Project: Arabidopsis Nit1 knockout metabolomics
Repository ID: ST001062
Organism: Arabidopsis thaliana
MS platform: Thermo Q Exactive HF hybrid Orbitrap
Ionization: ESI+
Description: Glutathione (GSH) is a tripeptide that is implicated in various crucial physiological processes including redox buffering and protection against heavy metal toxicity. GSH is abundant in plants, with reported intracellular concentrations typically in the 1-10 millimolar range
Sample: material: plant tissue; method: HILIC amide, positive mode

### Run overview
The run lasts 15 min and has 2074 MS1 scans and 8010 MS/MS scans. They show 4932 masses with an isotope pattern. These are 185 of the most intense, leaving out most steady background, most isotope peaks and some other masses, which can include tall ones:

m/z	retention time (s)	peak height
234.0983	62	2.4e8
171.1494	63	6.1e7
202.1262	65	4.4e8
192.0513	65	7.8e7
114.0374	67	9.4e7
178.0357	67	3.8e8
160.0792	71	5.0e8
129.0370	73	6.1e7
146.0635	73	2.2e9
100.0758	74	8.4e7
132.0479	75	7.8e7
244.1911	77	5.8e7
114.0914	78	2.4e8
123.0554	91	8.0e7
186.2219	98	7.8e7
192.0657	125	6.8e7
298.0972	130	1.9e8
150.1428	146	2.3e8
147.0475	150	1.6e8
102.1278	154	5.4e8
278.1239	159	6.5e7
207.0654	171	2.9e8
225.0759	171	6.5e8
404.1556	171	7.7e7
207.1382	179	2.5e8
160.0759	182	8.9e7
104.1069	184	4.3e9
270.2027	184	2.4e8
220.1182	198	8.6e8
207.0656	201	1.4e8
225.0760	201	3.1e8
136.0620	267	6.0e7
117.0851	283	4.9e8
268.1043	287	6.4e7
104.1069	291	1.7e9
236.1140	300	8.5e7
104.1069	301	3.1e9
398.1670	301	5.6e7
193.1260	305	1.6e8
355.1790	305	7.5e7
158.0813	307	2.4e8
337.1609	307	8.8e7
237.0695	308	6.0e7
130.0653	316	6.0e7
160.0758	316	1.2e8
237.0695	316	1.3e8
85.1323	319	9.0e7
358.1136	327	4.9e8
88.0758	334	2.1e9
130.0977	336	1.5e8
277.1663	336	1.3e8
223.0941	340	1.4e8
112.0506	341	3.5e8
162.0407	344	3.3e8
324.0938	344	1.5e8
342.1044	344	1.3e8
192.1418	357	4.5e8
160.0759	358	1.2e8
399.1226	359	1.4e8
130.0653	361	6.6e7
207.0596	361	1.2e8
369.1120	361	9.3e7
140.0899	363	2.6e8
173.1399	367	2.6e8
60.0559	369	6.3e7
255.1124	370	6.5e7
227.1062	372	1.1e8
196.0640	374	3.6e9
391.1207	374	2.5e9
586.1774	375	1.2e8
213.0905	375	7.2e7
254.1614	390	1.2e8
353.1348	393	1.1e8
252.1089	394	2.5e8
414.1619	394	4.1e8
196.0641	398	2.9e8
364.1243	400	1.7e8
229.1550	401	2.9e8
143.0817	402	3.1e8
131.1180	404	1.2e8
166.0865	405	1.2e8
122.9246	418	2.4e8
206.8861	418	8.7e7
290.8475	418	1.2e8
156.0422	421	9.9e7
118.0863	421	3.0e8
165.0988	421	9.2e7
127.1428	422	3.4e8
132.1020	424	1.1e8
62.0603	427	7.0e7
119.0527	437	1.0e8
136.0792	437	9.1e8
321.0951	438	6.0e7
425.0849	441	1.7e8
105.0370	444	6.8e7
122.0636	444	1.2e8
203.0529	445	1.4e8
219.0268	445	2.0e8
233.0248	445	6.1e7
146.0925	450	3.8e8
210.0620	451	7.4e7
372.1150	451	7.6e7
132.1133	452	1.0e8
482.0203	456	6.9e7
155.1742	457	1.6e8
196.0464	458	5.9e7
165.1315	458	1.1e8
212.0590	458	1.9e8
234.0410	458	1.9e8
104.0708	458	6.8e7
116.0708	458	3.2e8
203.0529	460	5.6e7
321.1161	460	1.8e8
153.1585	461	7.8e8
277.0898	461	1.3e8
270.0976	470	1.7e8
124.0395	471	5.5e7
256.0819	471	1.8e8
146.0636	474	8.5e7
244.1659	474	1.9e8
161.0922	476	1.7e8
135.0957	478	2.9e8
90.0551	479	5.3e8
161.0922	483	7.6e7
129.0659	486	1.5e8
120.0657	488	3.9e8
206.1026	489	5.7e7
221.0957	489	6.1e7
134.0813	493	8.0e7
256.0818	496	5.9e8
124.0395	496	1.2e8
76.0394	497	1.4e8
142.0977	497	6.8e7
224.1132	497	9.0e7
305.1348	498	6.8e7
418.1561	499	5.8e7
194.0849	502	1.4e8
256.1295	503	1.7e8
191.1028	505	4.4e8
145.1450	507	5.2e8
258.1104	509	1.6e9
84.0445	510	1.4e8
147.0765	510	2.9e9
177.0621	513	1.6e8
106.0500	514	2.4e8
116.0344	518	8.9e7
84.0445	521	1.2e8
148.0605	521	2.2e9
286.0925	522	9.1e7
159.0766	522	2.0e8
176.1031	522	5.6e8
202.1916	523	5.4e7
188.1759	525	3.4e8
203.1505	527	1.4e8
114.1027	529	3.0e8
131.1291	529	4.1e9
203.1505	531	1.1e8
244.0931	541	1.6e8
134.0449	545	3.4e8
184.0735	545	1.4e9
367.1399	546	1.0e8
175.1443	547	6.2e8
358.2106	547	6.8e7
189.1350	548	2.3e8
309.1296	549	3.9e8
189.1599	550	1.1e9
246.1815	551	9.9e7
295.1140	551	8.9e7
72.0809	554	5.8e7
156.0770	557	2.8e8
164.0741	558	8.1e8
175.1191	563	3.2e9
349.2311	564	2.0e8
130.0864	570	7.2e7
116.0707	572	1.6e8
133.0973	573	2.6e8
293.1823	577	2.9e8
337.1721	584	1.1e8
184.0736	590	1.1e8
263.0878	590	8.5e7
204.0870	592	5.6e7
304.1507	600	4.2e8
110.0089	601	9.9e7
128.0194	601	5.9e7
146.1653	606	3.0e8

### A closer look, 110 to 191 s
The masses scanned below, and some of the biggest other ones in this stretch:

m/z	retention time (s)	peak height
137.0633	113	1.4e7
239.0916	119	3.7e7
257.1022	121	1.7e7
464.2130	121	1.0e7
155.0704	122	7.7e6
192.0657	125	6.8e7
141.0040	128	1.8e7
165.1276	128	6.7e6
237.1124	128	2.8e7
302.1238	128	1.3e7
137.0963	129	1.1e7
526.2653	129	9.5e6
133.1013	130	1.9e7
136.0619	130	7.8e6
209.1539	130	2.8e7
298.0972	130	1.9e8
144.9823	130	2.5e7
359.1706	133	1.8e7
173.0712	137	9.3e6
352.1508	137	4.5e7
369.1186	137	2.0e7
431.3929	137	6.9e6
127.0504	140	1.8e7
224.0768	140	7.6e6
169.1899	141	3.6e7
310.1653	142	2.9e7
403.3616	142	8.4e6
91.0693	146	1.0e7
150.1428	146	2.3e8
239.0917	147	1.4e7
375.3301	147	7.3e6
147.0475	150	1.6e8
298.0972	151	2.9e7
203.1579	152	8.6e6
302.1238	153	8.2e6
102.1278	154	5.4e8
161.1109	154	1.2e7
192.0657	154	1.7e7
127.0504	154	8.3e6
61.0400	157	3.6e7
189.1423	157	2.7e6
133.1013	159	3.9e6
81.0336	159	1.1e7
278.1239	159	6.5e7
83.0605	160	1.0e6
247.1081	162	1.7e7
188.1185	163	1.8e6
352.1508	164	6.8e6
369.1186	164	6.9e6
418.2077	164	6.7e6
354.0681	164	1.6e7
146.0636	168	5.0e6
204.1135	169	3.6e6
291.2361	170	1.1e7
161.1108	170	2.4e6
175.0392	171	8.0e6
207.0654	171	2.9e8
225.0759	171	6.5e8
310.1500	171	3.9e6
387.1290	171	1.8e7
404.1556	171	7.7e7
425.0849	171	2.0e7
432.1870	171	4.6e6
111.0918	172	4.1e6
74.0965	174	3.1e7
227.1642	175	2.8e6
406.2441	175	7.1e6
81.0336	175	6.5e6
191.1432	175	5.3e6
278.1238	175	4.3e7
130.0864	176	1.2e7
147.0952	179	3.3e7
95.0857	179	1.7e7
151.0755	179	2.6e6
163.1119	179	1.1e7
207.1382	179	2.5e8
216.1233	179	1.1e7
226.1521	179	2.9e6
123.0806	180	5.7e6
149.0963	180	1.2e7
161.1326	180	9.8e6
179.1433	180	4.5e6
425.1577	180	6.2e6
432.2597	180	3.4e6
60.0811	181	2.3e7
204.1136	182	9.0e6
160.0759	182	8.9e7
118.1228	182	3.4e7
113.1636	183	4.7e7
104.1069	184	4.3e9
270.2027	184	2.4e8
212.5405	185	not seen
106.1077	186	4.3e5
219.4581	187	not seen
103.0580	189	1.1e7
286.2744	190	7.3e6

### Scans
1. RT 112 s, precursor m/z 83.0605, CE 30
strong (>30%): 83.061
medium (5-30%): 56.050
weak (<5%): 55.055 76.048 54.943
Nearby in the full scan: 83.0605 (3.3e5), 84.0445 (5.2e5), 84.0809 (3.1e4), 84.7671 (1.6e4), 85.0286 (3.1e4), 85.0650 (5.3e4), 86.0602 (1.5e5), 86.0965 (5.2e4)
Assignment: Tentative composition C4H7N2+.
Peaks: 56.050 C3H6N+ | 83.061 C4H7N2+ precursor
Chance of each structure for C4H6N2 [M+H]+: Fomepizole, Cc1cn[nH]c1, p=13% | 1-Methylimidazole, Cn1ccnc1, p=3% | not listed, p=84%

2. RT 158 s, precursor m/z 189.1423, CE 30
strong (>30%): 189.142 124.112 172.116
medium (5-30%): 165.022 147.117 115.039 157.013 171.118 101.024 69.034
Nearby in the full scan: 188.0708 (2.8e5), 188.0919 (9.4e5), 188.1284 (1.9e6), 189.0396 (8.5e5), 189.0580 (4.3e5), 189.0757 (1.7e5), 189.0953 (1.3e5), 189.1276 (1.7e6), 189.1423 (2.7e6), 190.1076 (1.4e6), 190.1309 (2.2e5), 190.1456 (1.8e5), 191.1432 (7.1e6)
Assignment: Precursor loses NH3 to 172.116. No formula scored well. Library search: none. The spectrum may be mixed.

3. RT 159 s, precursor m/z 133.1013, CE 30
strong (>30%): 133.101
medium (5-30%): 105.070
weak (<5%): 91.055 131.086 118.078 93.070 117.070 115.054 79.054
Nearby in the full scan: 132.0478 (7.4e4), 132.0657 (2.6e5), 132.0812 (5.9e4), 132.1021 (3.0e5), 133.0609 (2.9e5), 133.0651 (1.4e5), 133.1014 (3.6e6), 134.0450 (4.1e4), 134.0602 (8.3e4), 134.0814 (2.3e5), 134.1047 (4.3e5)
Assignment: Ion formula C10H13+; adduct and structure open.
Peaks: 79.054 C6H7+ | 91.055 C7H7+ | 93.070 C7H9+ | 105.070 C8H9+ | 117.070 C9H9+ | 118.078 C9H10+• | 133.101 C10H13+ precursor

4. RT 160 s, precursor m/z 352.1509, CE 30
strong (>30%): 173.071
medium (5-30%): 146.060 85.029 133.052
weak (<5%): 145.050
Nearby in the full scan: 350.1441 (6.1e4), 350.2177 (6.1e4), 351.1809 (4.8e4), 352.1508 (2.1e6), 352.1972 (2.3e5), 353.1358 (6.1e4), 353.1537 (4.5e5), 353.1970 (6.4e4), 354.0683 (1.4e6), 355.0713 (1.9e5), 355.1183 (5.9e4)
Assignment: Likely formula C16H18N2O6 ([M+NH4]+, ion C16H22N3O6+).
Peaks: 85.029 C4H5O2+ | 145.050 C6H9O4+ | 146.060 C9H8NO+ | 173.071 C10H9N2O+
Chance of each structure for C16H18N2O6 [M+NH4]+: Cappariloside A, N#CCc1c[nH]c2cccc(OC3OC(CO)C(O)C(O)C3O)c12, p=23% | N#CCc1c[nH]c2cc(OC3OC(CO)C(O)C(O)C3O)ccc12, p=8% | not listed, p=69%

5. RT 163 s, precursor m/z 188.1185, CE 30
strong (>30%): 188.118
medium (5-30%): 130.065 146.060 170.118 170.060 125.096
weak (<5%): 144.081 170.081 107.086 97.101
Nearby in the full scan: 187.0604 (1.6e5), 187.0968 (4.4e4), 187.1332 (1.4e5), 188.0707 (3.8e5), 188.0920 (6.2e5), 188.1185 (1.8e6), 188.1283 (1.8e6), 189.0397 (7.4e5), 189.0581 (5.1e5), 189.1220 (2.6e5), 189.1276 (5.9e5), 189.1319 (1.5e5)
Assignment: Tentative composition C11H14N3+. The spectrum may be mixed.

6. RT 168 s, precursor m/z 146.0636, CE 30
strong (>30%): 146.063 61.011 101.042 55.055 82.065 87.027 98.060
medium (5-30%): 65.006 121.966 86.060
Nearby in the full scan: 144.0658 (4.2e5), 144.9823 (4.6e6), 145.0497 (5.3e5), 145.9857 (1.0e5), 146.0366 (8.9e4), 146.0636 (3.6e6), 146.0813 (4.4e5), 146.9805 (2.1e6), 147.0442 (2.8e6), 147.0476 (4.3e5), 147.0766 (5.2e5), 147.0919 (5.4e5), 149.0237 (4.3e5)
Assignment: Ion formula C6H12NOS+; adduct and structure open. Class: Sulfoxides.
Peaks: 55.055 C4H7+ | 61.011 C2H5S+ | 65.006 CH5OS+ | 82.065 C5H8N+ | 86.060 C4H8NO+ | 87.027 C4H7S+ | 98.060 C5H8NO+ | 101.042 C5H9S+ | 146.063 C6H12NOS+ precursor

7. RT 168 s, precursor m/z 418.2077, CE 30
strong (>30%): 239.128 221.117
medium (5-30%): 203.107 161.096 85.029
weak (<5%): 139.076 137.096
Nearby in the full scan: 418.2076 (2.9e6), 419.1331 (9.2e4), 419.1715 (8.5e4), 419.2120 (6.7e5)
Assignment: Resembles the [M+NH4]+ spectrum of Benzenepentanoic acid, beta-(hexopyranosyloxy)- (O=C(O)CC(CCc1ccccc1)OC1OC(CO)C(O)C(O)C1O, m/z 374.1809); the precursor differs by +C2H4O. Formula C19H28O9, [M+NH4]+. The link is tentative.
Peaks: 85.029 C4H5O2+ | 161.096 C11H13O+ | 203.107 C13H15O2+ | 221.117 C13H17O3+ | 239.128 C13H19O4+

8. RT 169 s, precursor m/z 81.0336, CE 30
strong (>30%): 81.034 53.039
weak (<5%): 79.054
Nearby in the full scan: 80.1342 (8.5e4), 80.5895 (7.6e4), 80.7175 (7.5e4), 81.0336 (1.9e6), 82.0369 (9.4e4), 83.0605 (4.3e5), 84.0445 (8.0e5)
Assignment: Ion formula C5H5O+; adduct and structure open.
Peaks: 53.039 C4H5+ | 81.034 C5H5O+ precursor

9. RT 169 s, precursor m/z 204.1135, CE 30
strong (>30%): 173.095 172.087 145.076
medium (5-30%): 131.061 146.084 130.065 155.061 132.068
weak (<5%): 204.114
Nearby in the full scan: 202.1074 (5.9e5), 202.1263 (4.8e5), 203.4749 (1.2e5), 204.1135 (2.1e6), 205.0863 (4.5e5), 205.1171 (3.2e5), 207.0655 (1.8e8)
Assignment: Likely formula C11H13N3O ([M+H]+, ion C11H14N3O+).
Peaks: 130.065 C9H8N+ | 131.061 C8H7N2+ | 145.076 C9H9N2+ | 146.084 C9H10N2+• | 155.061 C10H7N2+ | 172.087 C10H10N3+ | 173.095 C10H11N3+• | 204.114 C11H14N3O+ precursor

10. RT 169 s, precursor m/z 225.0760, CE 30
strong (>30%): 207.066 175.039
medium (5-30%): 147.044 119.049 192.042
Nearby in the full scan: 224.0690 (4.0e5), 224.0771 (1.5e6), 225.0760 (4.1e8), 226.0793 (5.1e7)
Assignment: Level 2: Sinapic acid | C11H12O5 | [M+H]+ | c1(OC)cc(C=CC(=O)O)cc(OC)c1O.
Peaks: 119.049 C8H7O+ | 147.044 C9H7O2+ coumaroyl acylium | 175.039 C10H7O3+ | 192.042 C10H8O4+• | 207.066 C11H11O4+

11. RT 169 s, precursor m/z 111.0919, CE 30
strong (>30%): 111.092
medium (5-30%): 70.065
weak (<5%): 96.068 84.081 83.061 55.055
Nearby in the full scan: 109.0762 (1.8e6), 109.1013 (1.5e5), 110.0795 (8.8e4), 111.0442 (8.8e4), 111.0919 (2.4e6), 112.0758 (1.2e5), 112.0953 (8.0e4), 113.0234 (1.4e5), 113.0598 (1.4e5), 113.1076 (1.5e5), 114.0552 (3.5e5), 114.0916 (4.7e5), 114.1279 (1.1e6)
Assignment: Ion formula C6H11N2+; adduct and structure open.
Peaks: 55.055 C4H7+ | 70.065 C4H8N+ | 83.061 C4H7N2+ | 84.081 C5H10N+ | 111.092 C6H11N2+ precursor

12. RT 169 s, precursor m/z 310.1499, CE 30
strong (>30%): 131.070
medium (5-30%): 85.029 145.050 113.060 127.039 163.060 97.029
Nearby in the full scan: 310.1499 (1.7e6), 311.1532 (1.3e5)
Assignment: Likely formula C12H20O8 ([M+NH4]+, ion C12H24NO8+).
Peaks: 85.029 C4H5O2+ | 97.029 C5H5O2+ | 113.060 C6H9O2+ | 127.039 C6H7O3+ | 131.070 C6H11O3+ | 145.050 C6H9O4+ | 163.060 C6H11O5+

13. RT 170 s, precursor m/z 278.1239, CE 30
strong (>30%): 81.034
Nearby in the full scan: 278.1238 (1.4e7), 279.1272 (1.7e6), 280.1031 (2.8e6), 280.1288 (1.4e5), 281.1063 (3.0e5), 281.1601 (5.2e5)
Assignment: Likely formula C11H16O7 ([M+NH4]+, ion C11H20NO7+). Class: Organooxygen compounds.
Peaks: 81.034 C5H5O+
Chance of each structure for C11H16O7 [M+NH4]+: 2-(furan-2-ylmethoxy)-6-(hydroxymethyl)oxane-3,4,5-triol, OCC1OC(OCc2ccco2)C(O)C(O)C1O (in silico), p=19% | beta-Furfuryl-beta-glucoside, OCC1OC(OCc2ccoc2)C(O)C(O)C1O, p=6% | not listed, p=75%

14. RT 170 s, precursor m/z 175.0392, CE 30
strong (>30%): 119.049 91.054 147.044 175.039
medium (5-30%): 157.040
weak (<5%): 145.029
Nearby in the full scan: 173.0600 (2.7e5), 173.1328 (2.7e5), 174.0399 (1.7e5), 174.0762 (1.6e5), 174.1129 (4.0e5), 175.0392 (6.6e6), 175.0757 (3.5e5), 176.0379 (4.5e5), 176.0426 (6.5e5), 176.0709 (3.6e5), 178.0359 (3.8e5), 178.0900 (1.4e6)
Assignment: Elutes with scan 10, which has this ion among its fragments, so it may be a piece formed before the scan. Going by this scan only: Ion formula C10H7O3+; adduct and structure open. May be an in-source fragment.
Peaks: 91.054 C7H7+ | 119.049 C8H7O+ | 145.029 C9H5O2+ | 147.044 C9H7O2+ | 175.039 C10H7O3+ precursor

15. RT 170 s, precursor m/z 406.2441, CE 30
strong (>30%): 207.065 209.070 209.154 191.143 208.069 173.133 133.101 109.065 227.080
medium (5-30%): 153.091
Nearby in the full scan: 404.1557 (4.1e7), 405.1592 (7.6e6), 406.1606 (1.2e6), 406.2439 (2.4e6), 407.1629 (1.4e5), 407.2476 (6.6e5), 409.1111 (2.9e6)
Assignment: Likely formula C19H32O8 ([M+NH4]+, ion C19H36NO8+).
Peaks: 109.065 C7H9O+ | 133.101 C10H13+ | 153.091 C9H13O2+ | 173.133 C13H17+ | 191.143 C13H19O+ | 207.065 C11H11O4+ | 209.154 C13H21O2+

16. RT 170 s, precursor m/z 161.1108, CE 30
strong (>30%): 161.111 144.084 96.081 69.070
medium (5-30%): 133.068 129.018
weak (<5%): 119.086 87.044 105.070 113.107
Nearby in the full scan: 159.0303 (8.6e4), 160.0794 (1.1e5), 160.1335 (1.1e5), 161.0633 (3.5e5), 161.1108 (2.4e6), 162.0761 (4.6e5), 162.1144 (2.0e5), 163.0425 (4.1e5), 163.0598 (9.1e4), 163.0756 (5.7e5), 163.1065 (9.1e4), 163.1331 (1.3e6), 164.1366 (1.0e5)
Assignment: Likely formula C7H16N2S ([M+H]+, ion C7H17N2S+).
Peaks: 69.070 C5H9+ | 96.081 C6H10N+ | 113.107 C6H13N2+ | 144.084 C7H14NS+ | 161.111 C7H17N2S+ precursor
Chance of each structure for C7H16N2S [M+H]+: CSCCCCCC(=N)N (in silico), p=15% | not listed, p=85%

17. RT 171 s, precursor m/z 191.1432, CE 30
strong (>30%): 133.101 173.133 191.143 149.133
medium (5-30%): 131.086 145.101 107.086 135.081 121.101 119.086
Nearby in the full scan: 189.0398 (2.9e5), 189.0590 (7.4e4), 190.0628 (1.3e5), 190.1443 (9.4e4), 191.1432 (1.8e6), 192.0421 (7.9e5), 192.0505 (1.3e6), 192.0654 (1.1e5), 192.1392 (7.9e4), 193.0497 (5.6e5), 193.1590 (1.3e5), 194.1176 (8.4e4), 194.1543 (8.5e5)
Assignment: Ion formula C13H19O+; adduct and structure open.
Peaks: 107.086 C8H11+ | 119.086 C9H11+ | 121.101 C9H13+ | 131.086 C10H11+ | 133.101 C10H13+ | 135.081 C9H11O+ | 145.101 C11H13+ | 149.133 C11H17+ | 173.133 C13H17+ | 191.143 C13H19O+ precursor

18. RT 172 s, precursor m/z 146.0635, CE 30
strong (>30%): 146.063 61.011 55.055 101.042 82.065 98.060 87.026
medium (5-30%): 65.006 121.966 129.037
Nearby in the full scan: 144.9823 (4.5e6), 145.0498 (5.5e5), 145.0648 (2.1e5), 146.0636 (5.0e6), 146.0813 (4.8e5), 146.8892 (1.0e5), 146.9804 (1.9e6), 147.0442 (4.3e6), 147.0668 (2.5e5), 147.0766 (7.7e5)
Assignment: Ion formula C6H12NOS+; adduct and structure open.
Peaks: 55.055 C4H7+ | 61.011 C2H5S+ | 65.006 CH5OS+ | 82.065 C5H8N+ | 87.026 C4H7S+ | 98.060 C5H8NO+ | 101.042 C5H9S+ | 129.037 C6H9OS+ | 146.063 C6H12NOS+ precursor

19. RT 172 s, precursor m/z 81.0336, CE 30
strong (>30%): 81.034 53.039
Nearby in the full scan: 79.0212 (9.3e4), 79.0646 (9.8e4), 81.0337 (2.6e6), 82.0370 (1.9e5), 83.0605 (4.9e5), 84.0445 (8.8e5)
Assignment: Ion formula C5H5O+; adduct and structure open.
Peaks: 53.039 C4H5+ | 81.034 C5H5O+ precursor

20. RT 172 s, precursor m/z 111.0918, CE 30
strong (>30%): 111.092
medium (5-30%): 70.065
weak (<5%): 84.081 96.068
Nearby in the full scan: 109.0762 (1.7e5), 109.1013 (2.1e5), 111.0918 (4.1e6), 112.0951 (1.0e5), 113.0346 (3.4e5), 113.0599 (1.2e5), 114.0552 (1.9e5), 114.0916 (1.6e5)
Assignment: Ion formula C6H11N2+; adduct and structure open.
Peaks: 70.065 C4H8N+ | 84.081 C5H10N+ | 111.092 C6H11N2+ precursor

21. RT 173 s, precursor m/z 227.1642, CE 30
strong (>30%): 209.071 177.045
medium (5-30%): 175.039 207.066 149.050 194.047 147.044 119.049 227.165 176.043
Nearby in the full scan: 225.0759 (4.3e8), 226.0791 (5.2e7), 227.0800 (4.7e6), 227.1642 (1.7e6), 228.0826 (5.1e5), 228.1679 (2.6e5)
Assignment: Ion formula C13H23O3+; adduct and structure open. A better scan would help confirm this. Much of the strong signal is not assigned to this ion. The spectrum may be mixed.

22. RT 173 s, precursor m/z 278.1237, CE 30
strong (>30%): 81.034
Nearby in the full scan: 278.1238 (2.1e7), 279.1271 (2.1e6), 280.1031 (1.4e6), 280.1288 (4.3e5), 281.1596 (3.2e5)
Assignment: Likely formula C11H16O7 ([M+NH4]+, ion C11H20NO7+).
Peaks: 81.034 C5H5O+
Chance of each structure for C11H16O7 [M+NH4]+: 2-(furan-2-ylmethoxy)-6-(hydroxymethyl)oxane-3,4,5-triol, OCC1OC(OCc2ccco2)C(O)C(O)C1O (in silico), p=19% | beta-Furfuryl-beta-glucoside, OCC1OC(OCc2ccoc2)C(O)C(O)C1O, p=6% | not listed, p=75%

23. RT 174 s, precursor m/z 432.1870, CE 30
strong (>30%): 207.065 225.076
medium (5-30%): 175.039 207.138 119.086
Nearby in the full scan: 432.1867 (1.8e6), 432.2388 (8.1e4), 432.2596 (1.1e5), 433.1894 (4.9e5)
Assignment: Likely formula C19H26O10 ([M+NH4]+, ion C19H30NO10+).
Peaks: 119.086 C9H11+ | 175.039 C10H7O3+ | 207.065 C11H11O4+ | 207.138 C13H19O2+ | 225.076 C11H13O5+
Chance of each structure for C19H26O10 [M+NH4]+: CCOC1OC(COC(=O)C=Cc2cc(OC)c(O)c(OC)c2)C(O)C(O)C1O (in silico), p=13% | CCOC1OC(CO)C(O)C(O)C1OC(=O)C=Cc1cc(OC)c(O)c(OC)c1, p=5% | not listed, p=82%

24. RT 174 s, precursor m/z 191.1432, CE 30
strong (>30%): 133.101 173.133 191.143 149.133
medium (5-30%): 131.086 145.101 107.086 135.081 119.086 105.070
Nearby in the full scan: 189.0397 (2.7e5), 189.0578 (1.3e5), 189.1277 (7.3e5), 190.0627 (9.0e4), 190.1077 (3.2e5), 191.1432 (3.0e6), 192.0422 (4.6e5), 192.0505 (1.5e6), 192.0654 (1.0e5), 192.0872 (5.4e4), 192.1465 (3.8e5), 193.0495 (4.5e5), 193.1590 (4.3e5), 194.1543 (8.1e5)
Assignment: Ion formula C13H19O+; adduct and structure open.
Peaks: 105.070 C8H9+ | 107.086 C8H11+ | 119.086 C9H11+ | 131.086 C10H11+ | 133.101 C10H13+ | 135.081 C9H11O+ | 145.101 C11H13+ | 149.133 C11H17+ | 173.133 C13H17+ | 191.143 C13H19O+ precursor

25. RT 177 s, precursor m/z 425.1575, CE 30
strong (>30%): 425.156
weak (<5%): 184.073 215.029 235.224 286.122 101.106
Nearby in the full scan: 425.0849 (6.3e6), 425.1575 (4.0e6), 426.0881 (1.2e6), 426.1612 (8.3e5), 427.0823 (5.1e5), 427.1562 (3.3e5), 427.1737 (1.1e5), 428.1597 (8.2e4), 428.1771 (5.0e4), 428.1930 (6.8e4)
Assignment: No formula scored well. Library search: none. The spectrum may be mixed.

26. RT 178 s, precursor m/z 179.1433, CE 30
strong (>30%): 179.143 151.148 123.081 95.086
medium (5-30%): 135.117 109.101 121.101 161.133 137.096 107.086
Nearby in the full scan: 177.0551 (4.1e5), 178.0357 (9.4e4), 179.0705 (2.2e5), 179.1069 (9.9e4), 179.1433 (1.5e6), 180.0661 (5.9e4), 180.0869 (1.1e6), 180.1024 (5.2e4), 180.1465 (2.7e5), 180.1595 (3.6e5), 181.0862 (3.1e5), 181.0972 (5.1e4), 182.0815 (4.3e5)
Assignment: Ion formula C12H19O+; adduct and structure open.
Peaks: 95.086 C7H11+ | 107.086 C8H11+ | 109.101 C8H13+ | 121.101 C9H13+ | 123.081 C8H11O+ | 135.117 C10H15+ | 137.096 C9H13O+ | 151.148 C11H19+ | 161.133 C12H17+ | 179.143 C12H19O+ precursor

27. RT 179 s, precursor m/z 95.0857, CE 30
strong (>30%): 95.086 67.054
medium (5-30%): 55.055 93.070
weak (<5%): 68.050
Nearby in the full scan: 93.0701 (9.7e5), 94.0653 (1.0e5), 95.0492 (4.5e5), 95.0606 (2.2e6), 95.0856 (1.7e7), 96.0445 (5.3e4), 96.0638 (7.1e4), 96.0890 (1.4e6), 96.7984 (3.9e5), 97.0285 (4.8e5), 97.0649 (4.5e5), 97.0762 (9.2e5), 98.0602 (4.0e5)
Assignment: Ion formula C7H11+; adduct and structure open.
Peaks: 55.055 C4H7+ | 67.054 C5H7+ | 95.086 C7H11+ precursor

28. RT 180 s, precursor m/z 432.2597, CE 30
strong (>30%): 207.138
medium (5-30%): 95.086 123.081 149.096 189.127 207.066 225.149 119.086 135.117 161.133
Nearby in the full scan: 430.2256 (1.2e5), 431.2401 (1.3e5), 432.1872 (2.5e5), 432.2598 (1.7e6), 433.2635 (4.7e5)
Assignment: Likely formula C21H34O8 ([M+NH4]+, ion C21H38NO8+).
Peaks: 95.086 C7H11+ | 119.086 C9H11+ | 123.081 C8H11O+ | 135.117 C10H15+ | 149.096 C10H13O+ | 161.133 C12H17+ | 189.127 C13H17O+ | 207.066 C11H11O4+ | 207.138 C13H19O2+ | 225.149 C13H21O3+

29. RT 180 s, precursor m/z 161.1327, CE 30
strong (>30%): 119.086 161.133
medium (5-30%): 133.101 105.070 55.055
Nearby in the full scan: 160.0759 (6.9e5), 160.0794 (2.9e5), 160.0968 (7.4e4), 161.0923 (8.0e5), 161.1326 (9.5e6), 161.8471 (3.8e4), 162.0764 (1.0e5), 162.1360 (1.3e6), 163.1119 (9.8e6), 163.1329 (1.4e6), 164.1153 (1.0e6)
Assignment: Ion formula C12H17+; adduct and structure open.
Peaks: 55.055 C4H7+ | 105.070 C8H9+ | 119.086 C9H11+ | 133.101 C10H13+ | 161.133 C12H17+ precursor

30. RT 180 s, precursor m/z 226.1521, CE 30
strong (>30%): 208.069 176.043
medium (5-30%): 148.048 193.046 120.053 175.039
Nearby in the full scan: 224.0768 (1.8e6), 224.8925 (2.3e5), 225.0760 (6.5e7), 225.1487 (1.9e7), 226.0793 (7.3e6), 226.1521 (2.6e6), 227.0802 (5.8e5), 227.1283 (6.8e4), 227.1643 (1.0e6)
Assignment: Ion formula C13H21O3+; adduct and structure open. The selected precursor is its M+1 isotope peak. The spectrum may be mixed.

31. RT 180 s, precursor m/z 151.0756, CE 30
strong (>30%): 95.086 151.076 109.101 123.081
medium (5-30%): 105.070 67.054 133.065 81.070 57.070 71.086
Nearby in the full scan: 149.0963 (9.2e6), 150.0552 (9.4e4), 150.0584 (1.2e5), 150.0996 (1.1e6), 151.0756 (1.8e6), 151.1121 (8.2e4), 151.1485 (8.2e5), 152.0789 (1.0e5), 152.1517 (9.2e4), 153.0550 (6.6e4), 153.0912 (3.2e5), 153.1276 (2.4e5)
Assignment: Ion formula C9H11O2+; adduct and structure open.
Peaks: 67.054 C5H7+ | 81.070 C6H9+ | 95.086 C7H11+ | 105.070 C8H9+ | 123.081 C8H11O+ | 133.065 C9H9O+ | 151.076 C9H11O2+ precursor

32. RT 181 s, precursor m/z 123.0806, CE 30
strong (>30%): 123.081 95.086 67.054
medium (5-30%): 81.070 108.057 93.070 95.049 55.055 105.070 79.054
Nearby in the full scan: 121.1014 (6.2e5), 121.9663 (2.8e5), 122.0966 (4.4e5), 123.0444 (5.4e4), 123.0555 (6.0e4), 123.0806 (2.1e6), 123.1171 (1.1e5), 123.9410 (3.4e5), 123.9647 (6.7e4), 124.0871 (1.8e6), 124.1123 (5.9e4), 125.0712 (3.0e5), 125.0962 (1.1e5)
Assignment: Appears at about the same time as scan 26, whose fragments include this mass, so it may be a piece formed before the scan. From this scan alone: Ion formula C8H11O+; adduct and structure open.
Peaks: 55.055 C4H7+ | 67.054 C5H7+ | 79.054 C6H7+ | 81.070 C6H9+ | 93.070 C7H9+ | 95.049 C6H7O+ | 95.086 C7H11+ | 105.070 C8H9+ | 108.057 C7H8O+• | 123.081 C8H11O+ precursor

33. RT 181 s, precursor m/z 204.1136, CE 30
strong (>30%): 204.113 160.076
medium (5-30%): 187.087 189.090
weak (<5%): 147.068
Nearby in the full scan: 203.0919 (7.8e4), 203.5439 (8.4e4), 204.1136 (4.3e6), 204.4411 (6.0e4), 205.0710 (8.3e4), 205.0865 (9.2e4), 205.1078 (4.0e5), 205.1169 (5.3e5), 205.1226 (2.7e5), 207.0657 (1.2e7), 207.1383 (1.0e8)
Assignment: Likely formula C11H13N3O ([M+H]+, ion C11H14N3O+).
Peaks: 160.076 C10H10NO+ | 187.087 C11H11N2O+ | 189.090 C10H11N3O+• | 204.113 C11H14N3O+ precursor
Chance of each structure for C11H13N3O [M+H]+: COc1ccc2[nH]cc(CC(=N)N)c2c1 (in silico), p=20% | not listed, p=80%

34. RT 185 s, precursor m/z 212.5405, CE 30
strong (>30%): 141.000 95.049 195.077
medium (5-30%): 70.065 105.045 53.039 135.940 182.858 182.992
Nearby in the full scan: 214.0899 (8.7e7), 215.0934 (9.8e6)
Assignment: No formula scored well. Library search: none.

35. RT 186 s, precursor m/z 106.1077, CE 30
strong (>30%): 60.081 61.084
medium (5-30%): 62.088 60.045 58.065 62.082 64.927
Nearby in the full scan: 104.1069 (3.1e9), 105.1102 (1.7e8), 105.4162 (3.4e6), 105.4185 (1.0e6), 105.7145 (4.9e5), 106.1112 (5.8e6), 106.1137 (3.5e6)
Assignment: No formula scored well. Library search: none. The spectrum may be mixed.

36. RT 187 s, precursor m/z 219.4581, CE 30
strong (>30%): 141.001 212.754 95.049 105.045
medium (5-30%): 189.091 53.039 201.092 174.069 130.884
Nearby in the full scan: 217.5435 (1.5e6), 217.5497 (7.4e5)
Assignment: No formula scored well. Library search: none.

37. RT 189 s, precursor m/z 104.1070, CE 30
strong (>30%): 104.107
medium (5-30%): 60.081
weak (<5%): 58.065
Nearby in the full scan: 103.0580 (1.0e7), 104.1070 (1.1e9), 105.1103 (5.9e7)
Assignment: Best structure, with high confidence: Choline, C[N+](C)(C)CCO (C5H14NO, [M]+).
Peaks: 58.065 C3H8N+ dimethyliminium | 60.081 C3H10N+ protonated trimethylamine | 104.107 C5H14NO+ precursor
Chance of each structure for C5H14NO [M]+: Choline, C[N+](C)(C)CCO, p=93% | not listed, p=7%

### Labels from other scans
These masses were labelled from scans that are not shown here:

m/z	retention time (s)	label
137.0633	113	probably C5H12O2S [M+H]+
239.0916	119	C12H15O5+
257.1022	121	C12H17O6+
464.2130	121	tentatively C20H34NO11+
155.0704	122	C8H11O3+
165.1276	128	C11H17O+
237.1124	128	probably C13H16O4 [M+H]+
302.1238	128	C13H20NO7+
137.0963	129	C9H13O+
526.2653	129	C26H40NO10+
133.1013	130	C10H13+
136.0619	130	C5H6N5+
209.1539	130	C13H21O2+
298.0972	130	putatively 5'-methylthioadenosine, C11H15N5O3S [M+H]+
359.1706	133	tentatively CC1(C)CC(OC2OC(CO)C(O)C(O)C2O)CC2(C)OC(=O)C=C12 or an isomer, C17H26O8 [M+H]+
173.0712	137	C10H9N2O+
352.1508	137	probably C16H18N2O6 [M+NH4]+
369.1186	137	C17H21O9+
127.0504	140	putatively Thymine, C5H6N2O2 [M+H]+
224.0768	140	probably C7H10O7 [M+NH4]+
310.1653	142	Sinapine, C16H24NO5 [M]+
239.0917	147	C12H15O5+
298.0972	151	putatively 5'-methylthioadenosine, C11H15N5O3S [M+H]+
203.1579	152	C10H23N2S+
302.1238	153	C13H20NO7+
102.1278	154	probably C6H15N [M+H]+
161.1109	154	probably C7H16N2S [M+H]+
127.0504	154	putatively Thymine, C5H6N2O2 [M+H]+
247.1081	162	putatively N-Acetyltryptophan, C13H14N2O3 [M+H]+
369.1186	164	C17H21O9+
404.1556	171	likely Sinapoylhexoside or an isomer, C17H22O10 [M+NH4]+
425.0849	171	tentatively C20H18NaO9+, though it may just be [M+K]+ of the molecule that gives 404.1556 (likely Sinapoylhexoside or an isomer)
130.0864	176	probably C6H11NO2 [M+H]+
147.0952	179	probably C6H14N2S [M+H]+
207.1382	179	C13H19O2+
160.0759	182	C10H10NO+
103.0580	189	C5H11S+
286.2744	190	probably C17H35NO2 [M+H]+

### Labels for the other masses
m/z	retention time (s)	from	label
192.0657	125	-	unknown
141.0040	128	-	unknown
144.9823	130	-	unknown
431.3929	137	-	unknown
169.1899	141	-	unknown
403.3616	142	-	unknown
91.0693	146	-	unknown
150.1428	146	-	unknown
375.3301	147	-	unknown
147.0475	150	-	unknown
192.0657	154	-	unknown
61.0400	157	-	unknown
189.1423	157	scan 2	unknown
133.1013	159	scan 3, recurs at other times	C10H13+ (perhaps background, or a peak's tail)
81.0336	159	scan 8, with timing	C5H5O+, probably an in-source fragment of the molecule that gives 278.1239 (C11H16O7)
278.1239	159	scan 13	probably C11H16O7 [M+NH4]+
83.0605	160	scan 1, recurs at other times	tentatively C4H7N2+ (perhaps background, or a peak's tail)
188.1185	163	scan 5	tentatively C11H14N3+ (the spectrum may be mixed)
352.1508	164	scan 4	probably C16H18N2O6 [M+NH4]+
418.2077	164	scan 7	probably C19H28O9 [M+NH4]+
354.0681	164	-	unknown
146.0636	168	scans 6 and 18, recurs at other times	C6H12NOS+ (perhaps background, or a peak's tail)
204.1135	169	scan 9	probably C11H13N3O [M+H]+
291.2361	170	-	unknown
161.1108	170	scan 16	probably C7H16N2S [M+H]+
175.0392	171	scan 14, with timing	C10H7O3+, probably an in-source fragment of the molecule that gives 225.0759 (putatively Sinapic acid)
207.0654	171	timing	probably [M+H-H2O]+ of the molecule that gives 225.0759 (putatively Sinapic acid)
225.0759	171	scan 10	putatively Sinapic acid, C11H12O5 [M+H]+
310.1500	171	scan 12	probably C12H20O8 [M+NH4]+
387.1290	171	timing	probably [M+H]+ of the molecule that gives 404.1556 (likely Sinapoylhexoside or an isomer)
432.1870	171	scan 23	probably C19H26O10 [M+NH4]+
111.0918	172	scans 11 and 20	C6H11N2+
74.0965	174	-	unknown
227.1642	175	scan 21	probably C13H23O3+ (the spectrum may be mixed)
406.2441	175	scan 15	probably C19H32O8 [M+NH4]+
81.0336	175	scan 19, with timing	C5H5O+, probably an in-source fragment of the molecule that gives 278.1238 (C11H16O7)
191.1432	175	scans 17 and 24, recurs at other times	C13H19O+ (perhaps background, or a peak's tail)
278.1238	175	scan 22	probably C11H16O7 [M+NH4]+
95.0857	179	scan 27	C7H11+
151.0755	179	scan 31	C9H11O2+
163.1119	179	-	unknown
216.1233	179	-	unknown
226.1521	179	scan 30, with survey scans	probably an isotope peak of 225.1487
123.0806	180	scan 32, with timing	C8H11O+, probably an in-source fragment of the molecule that gives 179.1433 (C12H19O+)
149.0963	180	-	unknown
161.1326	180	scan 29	C12H17+
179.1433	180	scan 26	C12H19O+
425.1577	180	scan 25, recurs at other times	unknown (perhaps background, or a peak's tail)
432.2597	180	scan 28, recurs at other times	probably C21H34O8 [M+NH4]+ (perhaps background, or a peak's tail)
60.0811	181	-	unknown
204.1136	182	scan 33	probably C11H13N3O [M+H]+
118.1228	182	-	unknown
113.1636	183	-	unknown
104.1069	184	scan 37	Choline, C5H14NO [M]+
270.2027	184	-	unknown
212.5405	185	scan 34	unknown
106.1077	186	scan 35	unknown
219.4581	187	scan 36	unknown

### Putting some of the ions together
- At 159 s, 2 masses probably come from one molecule, C11H16O7: 278.1239 [M+NH4]+ and 81.0336 fragment.
- At 171 s, 3 masses probably come from one molecule, putatively Sinapic acid (C11H12O5): 225.0759 [M+H]+, 207.0654 [M+H-H2O]+ and 175.0392 fragment.
- At 171 s, 2 masses probably come from one molecule, likely Sinapoylhexoside or an isomer (C17H22O10): 404.1556 [M+NH4]+ and 387.1290 [M+H]+.
- At 175 s, 2 masses probably come from one molecule, C11H16O7: 278.1238 [M+NH4]+ and 81.0336 fragment.